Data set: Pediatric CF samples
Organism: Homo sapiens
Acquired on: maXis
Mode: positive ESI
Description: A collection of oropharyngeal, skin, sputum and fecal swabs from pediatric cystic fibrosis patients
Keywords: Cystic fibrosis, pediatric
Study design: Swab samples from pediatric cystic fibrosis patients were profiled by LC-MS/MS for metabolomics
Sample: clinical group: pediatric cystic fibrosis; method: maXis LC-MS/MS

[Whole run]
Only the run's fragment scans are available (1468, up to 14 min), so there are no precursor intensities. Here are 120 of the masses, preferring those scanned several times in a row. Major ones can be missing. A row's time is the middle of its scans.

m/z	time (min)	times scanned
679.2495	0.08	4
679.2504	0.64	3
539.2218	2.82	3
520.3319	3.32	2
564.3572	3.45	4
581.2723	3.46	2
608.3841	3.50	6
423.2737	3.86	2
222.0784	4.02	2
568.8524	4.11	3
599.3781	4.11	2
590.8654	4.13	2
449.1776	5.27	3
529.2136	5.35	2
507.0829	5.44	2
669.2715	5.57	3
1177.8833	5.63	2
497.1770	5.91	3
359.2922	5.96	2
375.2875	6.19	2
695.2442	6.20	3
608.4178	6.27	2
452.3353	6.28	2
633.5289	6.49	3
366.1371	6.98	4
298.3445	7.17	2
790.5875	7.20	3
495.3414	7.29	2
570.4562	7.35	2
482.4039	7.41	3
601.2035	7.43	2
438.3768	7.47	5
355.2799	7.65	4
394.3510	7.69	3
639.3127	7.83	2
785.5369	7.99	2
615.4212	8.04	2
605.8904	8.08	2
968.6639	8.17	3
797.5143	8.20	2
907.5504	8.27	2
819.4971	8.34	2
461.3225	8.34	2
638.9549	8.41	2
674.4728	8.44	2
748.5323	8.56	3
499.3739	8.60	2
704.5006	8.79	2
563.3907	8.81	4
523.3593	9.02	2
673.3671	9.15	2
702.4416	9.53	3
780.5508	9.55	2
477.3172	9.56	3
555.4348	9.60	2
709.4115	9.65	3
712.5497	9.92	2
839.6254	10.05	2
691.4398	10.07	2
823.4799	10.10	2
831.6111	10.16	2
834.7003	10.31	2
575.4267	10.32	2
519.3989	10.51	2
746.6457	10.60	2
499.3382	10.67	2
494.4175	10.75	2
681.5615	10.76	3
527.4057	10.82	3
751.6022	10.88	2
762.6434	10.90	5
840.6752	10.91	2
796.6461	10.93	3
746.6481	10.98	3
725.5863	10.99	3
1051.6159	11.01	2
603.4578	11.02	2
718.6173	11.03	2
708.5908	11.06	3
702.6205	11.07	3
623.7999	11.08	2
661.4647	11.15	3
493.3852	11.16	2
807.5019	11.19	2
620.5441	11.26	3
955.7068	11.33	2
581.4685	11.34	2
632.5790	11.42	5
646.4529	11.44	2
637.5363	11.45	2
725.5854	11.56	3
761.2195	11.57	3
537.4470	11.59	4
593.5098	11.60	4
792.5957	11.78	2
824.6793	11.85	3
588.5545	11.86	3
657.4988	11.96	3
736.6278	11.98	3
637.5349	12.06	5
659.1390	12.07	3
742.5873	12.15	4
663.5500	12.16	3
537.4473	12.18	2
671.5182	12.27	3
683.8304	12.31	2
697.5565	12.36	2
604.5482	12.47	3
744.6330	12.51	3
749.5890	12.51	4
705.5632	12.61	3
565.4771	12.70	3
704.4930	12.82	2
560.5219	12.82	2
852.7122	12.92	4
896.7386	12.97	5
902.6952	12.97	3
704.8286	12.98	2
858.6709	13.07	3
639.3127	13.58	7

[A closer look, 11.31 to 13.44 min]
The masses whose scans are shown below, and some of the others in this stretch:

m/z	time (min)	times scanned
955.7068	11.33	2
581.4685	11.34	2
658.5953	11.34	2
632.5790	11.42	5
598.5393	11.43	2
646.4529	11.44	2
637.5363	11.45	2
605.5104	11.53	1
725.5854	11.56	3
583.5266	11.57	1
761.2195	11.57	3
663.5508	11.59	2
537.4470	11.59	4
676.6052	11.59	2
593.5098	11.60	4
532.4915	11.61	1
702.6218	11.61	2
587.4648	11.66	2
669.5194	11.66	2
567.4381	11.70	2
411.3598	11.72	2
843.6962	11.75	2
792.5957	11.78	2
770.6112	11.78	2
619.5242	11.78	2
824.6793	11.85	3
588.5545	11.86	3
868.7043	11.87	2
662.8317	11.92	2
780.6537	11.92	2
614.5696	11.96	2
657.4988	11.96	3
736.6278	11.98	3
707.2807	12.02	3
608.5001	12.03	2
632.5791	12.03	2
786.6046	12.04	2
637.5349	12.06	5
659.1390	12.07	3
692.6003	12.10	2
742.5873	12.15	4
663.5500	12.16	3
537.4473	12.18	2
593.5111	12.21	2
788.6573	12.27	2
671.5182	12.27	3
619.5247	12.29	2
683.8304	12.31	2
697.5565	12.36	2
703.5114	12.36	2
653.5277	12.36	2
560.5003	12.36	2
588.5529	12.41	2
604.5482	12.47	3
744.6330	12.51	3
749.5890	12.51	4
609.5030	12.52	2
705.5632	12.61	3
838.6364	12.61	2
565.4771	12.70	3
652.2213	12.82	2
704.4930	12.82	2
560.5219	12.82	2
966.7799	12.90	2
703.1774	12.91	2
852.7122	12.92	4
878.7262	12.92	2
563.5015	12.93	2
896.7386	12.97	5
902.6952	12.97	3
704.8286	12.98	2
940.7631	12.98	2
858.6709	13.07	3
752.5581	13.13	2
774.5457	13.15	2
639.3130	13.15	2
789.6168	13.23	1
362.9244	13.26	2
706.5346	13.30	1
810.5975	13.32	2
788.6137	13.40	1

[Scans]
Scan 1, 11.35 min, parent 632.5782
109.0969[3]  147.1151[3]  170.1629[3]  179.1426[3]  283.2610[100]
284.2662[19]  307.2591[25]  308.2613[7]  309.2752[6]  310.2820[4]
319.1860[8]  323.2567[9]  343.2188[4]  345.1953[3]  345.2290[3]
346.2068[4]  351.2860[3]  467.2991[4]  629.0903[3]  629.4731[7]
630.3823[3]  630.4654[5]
C37H78NO6+; most likely C37H74O6 as [M+NH4]+. No structure assigned. (p = 0.72).
Peak formulas, by exact mass:
- 283.2610 C18H35O2+
- 323.2567 C20H35O3+

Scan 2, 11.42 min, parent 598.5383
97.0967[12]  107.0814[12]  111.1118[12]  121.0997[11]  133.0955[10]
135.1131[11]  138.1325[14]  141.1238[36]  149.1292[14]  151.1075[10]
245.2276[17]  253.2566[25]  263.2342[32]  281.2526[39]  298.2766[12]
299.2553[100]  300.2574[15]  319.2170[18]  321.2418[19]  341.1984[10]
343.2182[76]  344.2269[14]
Best ion formula, uncertain: C36H72NO5+. Much of the strong signal is not assigned to this ion.

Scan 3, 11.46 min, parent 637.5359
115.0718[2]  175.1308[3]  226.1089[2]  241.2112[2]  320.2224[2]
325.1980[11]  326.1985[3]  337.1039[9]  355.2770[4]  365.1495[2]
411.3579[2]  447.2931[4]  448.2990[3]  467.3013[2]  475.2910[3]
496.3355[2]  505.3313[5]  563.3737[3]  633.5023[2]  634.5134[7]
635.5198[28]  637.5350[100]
Elutes with scan 1, and together they fit one molecule, C37H74O6, as [M+NH4]+ there and [M+Na]+ here. Going by this scan only: Best ion formula, uncertain: C39H73O6+. A better scan would help confirm this.

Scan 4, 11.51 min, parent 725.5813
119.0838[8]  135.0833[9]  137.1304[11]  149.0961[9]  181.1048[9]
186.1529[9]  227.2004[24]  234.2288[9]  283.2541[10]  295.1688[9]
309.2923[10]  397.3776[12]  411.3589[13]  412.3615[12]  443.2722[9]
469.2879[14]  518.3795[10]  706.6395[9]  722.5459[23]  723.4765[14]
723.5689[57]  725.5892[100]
Low-mass fragments fit 149.0961 C10H13O+.

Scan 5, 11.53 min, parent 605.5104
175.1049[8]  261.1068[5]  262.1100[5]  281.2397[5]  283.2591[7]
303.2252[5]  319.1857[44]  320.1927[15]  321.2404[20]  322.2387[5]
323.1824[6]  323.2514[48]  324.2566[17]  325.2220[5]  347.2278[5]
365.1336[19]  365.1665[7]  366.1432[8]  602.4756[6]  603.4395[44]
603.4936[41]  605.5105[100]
Best ion formula, uncertain: C36H70NaO5+. This ion alone may not settle the call.

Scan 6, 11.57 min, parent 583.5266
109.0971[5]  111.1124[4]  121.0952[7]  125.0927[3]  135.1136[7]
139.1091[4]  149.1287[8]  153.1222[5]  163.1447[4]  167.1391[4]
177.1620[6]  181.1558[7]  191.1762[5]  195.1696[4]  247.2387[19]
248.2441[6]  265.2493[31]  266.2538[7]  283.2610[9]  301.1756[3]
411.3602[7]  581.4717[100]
The ion is C36H71O5+. Much of the strong signal is not assigned to this ion.

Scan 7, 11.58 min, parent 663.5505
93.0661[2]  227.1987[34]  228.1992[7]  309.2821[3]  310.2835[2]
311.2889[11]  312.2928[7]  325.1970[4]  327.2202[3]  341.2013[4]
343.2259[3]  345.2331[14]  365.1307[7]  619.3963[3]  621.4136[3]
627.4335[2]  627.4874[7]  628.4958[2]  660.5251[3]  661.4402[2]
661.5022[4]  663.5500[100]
Best ion formula, uncertain: C41H75O6+. A better scan would help confirm this.

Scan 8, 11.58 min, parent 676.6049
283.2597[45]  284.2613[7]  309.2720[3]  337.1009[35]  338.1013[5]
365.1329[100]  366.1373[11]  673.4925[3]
Best ion formula, uncertain: C39H82NO7+.

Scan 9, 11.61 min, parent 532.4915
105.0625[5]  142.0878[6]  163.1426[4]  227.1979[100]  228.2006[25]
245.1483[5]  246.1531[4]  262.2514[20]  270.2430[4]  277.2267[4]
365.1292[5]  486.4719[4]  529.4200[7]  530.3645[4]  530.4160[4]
The ion is C31H66NO5+. A better scan would help confirm this. Much of the strong signal is not assigned to this ion.

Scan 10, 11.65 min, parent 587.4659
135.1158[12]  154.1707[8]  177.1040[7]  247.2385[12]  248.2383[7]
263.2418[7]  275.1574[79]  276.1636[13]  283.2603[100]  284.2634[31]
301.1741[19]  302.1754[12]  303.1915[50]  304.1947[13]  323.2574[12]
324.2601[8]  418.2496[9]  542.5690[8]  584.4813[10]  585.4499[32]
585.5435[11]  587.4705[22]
The ion is C37H63O5+. A better scan would help confirm this. Much of the strong signal is not assigned to this ion.

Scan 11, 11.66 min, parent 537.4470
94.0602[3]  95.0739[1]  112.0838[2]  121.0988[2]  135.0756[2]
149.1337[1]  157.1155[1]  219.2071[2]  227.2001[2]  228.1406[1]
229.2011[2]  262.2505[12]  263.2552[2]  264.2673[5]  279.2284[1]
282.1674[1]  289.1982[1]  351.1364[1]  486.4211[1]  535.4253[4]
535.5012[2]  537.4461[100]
The ion is C31H62NaO5+. This ion alone may not settle the call.

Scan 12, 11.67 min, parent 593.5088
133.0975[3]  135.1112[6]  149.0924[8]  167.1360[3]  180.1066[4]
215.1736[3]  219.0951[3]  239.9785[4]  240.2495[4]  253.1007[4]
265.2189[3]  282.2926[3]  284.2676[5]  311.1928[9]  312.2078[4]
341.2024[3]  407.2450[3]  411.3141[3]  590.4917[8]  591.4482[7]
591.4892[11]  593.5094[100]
Best ion formula, uncertain: C35H70NaO5+. This ion alone may not settle the call.

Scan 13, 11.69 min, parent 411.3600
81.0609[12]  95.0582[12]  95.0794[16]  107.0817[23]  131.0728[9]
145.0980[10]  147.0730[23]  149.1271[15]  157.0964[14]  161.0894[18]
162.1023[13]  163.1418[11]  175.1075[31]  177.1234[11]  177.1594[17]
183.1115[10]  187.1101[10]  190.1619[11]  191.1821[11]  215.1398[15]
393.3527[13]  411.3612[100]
Best ion formula, uncertain: C29H47O+. Much of the strong signal is not assigned to this ion.

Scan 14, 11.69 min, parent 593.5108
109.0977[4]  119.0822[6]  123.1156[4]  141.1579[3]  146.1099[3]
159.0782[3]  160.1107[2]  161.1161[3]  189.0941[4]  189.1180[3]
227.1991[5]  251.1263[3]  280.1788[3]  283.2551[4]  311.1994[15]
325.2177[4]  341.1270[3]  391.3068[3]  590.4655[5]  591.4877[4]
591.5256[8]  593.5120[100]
Best ion formula, uncertain: C35H70NaO5+. This ion alone may not settle the call.

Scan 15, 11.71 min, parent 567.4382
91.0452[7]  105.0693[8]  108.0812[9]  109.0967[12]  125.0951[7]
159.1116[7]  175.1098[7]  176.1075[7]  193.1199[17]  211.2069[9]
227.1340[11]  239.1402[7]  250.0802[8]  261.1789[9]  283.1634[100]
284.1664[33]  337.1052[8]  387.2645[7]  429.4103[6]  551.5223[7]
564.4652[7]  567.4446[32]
Best ion formula, uncertain: C37H59O4+. A better scan would help confirm this. Much of the strong signal is not assigned to this ion.

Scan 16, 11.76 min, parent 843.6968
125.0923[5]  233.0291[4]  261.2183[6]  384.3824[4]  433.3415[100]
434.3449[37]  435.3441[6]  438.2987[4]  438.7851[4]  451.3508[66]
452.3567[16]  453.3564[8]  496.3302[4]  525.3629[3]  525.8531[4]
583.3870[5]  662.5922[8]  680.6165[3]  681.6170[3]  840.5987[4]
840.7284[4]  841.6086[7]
Best ion formula, uncertain: C58H92NaO2+.

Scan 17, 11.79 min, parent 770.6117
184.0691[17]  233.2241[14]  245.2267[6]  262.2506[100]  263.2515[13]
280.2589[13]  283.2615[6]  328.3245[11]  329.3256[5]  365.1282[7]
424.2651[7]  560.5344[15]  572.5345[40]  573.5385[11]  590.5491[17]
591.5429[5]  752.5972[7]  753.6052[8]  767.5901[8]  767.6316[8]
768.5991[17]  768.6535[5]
The ion is C44H84NO9+. A better scan would help confirm this.

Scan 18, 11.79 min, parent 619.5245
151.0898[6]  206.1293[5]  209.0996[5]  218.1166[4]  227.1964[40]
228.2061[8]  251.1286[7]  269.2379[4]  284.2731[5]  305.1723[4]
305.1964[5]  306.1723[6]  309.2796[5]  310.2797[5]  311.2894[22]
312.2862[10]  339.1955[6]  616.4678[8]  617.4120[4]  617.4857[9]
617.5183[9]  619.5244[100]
Best ion formula, uncertain: C39H71O5+. A better scan would help confirm this.

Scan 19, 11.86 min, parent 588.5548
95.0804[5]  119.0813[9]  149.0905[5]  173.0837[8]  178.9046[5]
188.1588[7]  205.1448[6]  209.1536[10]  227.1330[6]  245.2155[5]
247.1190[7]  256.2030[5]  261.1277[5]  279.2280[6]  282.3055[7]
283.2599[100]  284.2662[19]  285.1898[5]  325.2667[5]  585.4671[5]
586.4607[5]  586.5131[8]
Best ion formula, uncertain: C35H74NO5+. A better scan would help confirm this. Much of the strong signal is not assigned to this ion.

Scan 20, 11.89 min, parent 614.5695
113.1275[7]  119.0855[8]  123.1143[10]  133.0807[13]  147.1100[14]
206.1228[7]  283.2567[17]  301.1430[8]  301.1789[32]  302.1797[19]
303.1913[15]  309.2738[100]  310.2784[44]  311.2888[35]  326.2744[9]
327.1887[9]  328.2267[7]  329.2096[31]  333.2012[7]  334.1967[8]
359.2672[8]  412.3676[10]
Best ion formula, uncertain: C37H76NO5+. Much of the strong signal is not assigned to this ion.

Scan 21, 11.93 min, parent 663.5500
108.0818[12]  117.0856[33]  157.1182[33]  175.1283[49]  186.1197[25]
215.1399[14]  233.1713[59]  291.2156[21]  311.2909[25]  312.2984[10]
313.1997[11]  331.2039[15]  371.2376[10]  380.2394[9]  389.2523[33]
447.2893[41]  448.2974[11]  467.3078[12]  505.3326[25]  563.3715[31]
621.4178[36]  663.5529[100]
Best ion formula, uncertain: C41H75O6+. A better scan would help confirm this. Much of the strong signal is not assigned to this ion.

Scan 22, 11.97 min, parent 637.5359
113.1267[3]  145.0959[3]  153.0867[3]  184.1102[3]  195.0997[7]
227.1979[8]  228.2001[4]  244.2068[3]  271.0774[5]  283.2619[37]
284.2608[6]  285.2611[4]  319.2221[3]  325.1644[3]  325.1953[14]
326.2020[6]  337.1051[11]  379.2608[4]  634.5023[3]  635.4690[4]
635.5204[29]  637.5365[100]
Best ion formula, uncertain: C39H73O6+. A better scan would help confirm this.

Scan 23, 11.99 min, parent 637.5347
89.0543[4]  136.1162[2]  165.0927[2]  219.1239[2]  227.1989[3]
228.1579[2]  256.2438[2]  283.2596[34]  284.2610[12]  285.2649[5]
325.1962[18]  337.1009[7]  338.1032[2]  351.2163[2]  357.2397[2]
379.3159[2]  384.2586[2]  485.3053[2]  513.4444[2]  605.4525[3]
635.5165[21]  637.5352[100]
Best ion formula, uncertain: C39H73O6+. A better scan would help confirm this.

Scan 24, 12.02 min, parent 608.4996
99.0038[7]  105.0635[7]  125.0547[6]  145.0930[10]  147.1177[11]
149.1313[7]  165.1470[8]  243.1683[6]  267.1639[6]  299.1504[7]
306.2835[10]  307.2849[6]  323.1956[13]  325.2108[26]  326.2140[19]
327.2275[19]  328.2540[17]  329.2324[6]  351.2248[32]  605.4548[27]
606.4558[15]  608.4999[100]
Low-mass fragments fit 149.1313 C11H17+.

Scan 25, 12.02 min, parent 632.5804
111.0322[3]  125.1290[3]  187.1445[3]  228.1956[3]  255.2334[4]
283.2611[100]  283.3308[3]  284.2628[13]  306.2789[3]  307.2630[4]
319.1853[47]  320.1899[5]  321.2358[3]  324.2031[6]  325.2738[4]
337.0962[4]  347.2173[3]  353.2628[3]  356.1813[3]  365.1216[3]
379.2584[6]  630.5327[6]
Tentatively CCCCCCCCCCCCCCCC(=O)OCCOCCOCCOCCOCCCCCCCCCCCCC or a related isomer (C37H74O6, [M+NH4]+). (p = 0.51).
Possible structures for C37H74O6 [M+NH4]+ (probability):
- CCCCCCCCCCCCCCCC(=O)OCCOCCOCCOCCOCCCCCCCCCCCCC (39%)
- other (61%)
Peak formulas, by exact mass:
- 283.2611 C18H35O2+
- 325.2738 C20H37O3+

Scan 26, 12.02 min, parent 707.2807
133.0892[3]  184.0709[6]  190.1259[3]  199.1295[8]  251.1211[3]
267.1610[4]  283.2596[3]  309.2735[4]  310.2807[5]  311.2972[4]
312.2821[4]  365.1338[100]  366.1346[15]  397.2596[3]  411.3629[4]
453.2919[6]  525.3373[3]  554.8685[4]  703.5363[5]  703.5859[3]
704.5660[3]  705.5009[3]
Best ion formula, uncertain: C40H44NaO10+. (p = 0.59).
Peak formulas, by exact mass:
- 199.1295 C9H20NaO3+
- 365.1338 C20H22NaO5+

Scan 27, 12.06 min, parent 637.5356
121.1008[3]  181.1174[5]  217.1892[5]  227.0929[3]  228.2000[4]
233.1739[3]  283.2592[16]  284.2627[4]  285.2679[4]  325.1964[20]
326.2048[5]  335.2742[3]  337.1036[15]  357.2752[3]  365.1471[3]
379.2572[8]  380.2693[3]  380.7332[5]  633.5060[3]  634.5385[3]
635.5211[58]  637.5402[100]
Comes out with scan 25, and the two masses fit one molecule, C37H74O6, as [M+NH4]+ there and [M+Na]+ here. From this scan alone: Best ion formula, uncertain: C39H73O6+. A better scan would help confirm this.

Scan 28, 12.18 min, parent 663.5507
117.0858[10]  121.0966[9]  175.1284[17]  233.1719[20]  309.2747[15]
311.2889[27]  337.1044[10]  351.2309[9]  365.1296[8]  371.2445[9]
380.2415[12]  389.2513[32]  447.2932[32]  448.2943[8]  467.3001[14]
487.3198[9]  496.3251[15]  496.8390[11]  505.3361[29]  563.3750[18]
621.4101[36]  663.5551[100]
Best ion formula, uncertain: C41H75O6+. A better scan would help confirm this. Much of the strong signal is not assigned to this ion.

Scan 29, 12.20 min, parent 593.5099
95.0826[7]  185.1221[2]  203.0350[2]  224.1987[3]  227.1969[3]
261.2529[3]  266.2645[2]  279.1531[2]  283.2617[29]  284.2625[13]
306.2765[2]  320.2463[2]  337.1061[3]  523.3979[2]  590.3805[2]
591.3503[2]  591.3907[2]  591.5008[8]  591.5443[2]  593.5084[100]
C35H70NaO5+; most likely C35H70O5 as [M+Na]+. No structure assigned. This ion alone may not settle the call. (p = 0.82).
Peak formulas, by exact mass:
- 283.2617 C18H35O2+
- 593.5084 C35H70NaO5+ precursor

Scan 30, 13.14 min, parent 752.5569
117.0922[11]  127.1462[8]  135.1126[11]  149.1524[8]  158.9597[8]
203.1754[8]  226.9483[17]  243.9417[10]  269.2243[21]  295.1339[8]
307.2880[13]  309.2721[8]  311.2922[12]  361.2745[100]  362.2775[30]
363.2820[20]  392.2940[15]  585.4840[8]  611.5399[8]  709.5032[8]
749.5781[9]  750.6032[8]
C43H79NO7P+; most likely C43H78NO7P as [M+H]+. No structure assigned. (p = 0.90).
Peak formulas, by exact mass:
- 269.2243 C20H29+
- 311.2922 C20H39O2+
- 392.2940 C27H38NO+
- 585.4840 C38H65O4+ loss of C5H14NO3P
- 611.5399 C41H71O3+ loss of C2H8NO4P

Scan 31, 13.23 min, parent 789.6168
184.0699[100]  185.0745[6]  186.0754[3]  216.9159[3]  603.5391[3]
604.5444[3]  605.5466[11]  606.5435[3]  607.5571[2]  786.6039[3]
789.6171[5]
The ion is C44H87NO8P+. What was isolated is the M+1 isotope of that ion.

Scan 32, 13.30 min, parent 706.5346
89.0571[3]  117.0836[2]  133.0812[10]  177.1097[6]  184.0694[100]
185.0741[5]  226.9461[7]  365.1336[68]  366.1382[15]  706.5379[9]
Best ion formula, uncertain: C38H77NO8P+. A better scan would help confirm this.

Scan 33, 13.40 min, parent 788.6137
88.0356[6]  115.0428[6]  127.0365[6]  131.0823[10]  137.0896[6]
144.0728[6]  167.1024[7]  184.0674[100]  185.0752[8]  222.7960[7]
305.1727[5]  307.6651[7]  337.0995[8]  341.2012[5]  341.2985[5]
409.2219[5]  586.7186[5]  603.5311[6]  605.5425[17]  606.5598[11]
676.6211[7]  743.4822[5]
Best ion formula, uncertain: C44H87NO8P+. Much of the strong signal is not assigned to this ion.

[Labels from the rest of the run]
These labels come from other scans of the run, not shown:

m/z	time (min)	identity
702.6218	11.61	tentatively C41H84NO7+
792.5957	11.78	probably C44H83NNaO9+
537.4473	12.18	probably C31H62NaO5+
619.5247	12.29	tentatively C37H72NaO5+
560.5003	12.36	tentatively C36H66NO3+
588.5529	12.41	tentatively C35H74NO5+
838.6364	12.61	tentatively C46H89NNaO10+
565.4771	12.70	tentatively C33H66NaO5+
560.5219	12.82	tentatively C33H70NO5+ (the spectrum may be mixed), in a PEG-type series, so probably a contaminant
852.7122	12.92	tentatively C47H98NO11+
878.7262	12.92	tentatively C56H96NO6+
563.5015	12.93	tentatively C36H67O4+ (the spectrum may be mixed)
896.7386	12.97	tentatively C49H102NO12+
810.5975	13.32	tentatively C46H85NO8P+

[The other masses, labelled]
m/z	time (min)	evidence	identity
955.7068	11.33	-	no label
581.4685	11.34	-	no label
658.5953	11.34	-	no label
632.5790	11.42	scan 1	probably C37H74O6 [M+NH4]+
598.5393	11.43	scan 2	tentatively C36H72NO5+ (the spectrum may be mixed)
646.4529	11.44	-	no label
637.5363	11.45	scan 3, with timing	tentatively C39H73O6+, though it may just be [M+Na]+ of the molecule that gives 632.5790 (C37H74O6)
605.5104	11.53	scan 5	tentatively C36H70NaO5+
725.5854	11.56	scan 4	no label
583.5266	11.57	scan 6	probably C36H71O5+ (the spectrum may be mixed)
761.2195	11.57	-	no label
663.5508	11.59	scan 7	tentatively C41H75O6+
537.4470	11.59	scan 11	probably C31H62NaO5+
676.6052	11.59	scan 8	tentatively C39H82NO7+
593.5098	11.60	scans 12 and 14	tentatively C35H70NaO5+
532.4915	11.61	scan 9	probably C31H66NO5+ (the spectrum may be mixed)
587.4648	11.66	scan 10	probably C37H63O5+ (the spectrum may be mixed)
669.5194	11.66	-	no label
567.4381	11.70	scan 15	tentatively C37H59O4+ (the spectrum may be mixed)
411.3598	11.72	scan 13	tentatively C29H47O+ (the spectrum may be mixed)
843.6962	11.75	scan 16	tentatively C58H92NaO2+
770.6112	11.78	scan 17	probably C44H84NO9+
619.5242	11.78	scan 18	tentatively C39H71O5+
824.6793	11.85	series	likely an ethoxylated polymer, one of a series 44.026 Da apart in neutral mass
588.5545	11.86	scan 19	tentatively C35H74NO5+ (the spectrum may be mixed)
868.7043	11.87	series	likely an ethoxylated polymer, one of a series 44.026 Da apart in neutral mass
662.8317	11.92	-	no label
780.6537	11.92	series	likely an ethoxylated polymer, one of a series 44.026 Da apart in neutral mass
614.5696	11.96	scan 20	tentatively C37H76NO5+ (the spectrum may be mixed)
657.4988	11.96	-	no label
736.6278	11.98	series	likely an ethoxylated polymer, one of a series 44.026 Da apart in neutral mass
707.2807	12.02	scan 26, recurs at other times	tentatively C40H44NaO10+ (perhaps background, or a peak's tail)
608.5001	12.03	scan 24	no label
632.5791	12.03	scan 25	tentatively CCCCCCCCCCCCCCCC(=O)OCCOCCOCCOCCOCCCCCCCCCCCCC or an isomer, C37H74O6 [M+NH4]+, usually a lab contaminant
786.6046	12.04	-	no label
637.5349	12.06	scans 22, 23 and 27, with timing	tentatively C39H73O6+, though it may just be [M+Na]+ of the molecule that gives 632.5791 (C37H74O6), usually a lab contaminant
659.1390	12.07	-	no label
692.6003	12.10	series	likely an ethoxylated polymer, one of a series 44.026 Da apart in neutral mass
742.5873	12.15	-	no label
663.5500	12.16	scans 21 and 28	tentatively C41H75O6+ (the spectrum may be mixed)
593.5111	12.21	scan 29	probably C35H70O5 [M+Na]+
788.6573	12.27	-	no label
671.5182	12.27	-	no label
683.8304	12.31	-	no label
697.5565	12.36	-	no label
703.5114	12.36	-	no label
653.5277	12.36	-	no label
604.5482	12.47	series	likely an ethoxylated polymer, one of a series 44.026 Da apart in neutral mass
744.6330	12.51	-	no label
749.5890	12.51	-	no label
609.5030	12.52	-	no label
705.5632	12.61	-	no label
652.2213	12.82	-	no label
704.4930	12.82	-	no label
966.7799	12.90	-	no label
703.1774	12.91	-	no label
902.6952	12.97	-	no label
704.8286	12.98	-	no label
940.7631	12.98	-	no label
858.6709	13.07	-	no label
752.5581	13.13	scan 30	probably C43H78NO7P [M+H]+
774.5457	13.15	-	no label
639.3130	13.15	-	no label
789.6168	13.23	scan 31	perhaps an isotope peak of C44H87NO8P+
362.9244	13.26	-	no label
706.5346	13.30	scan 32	tentatively C38H77NO8P+
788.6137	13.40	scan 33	tentatively C44H87NO8P+ (the spectrum may be mixed)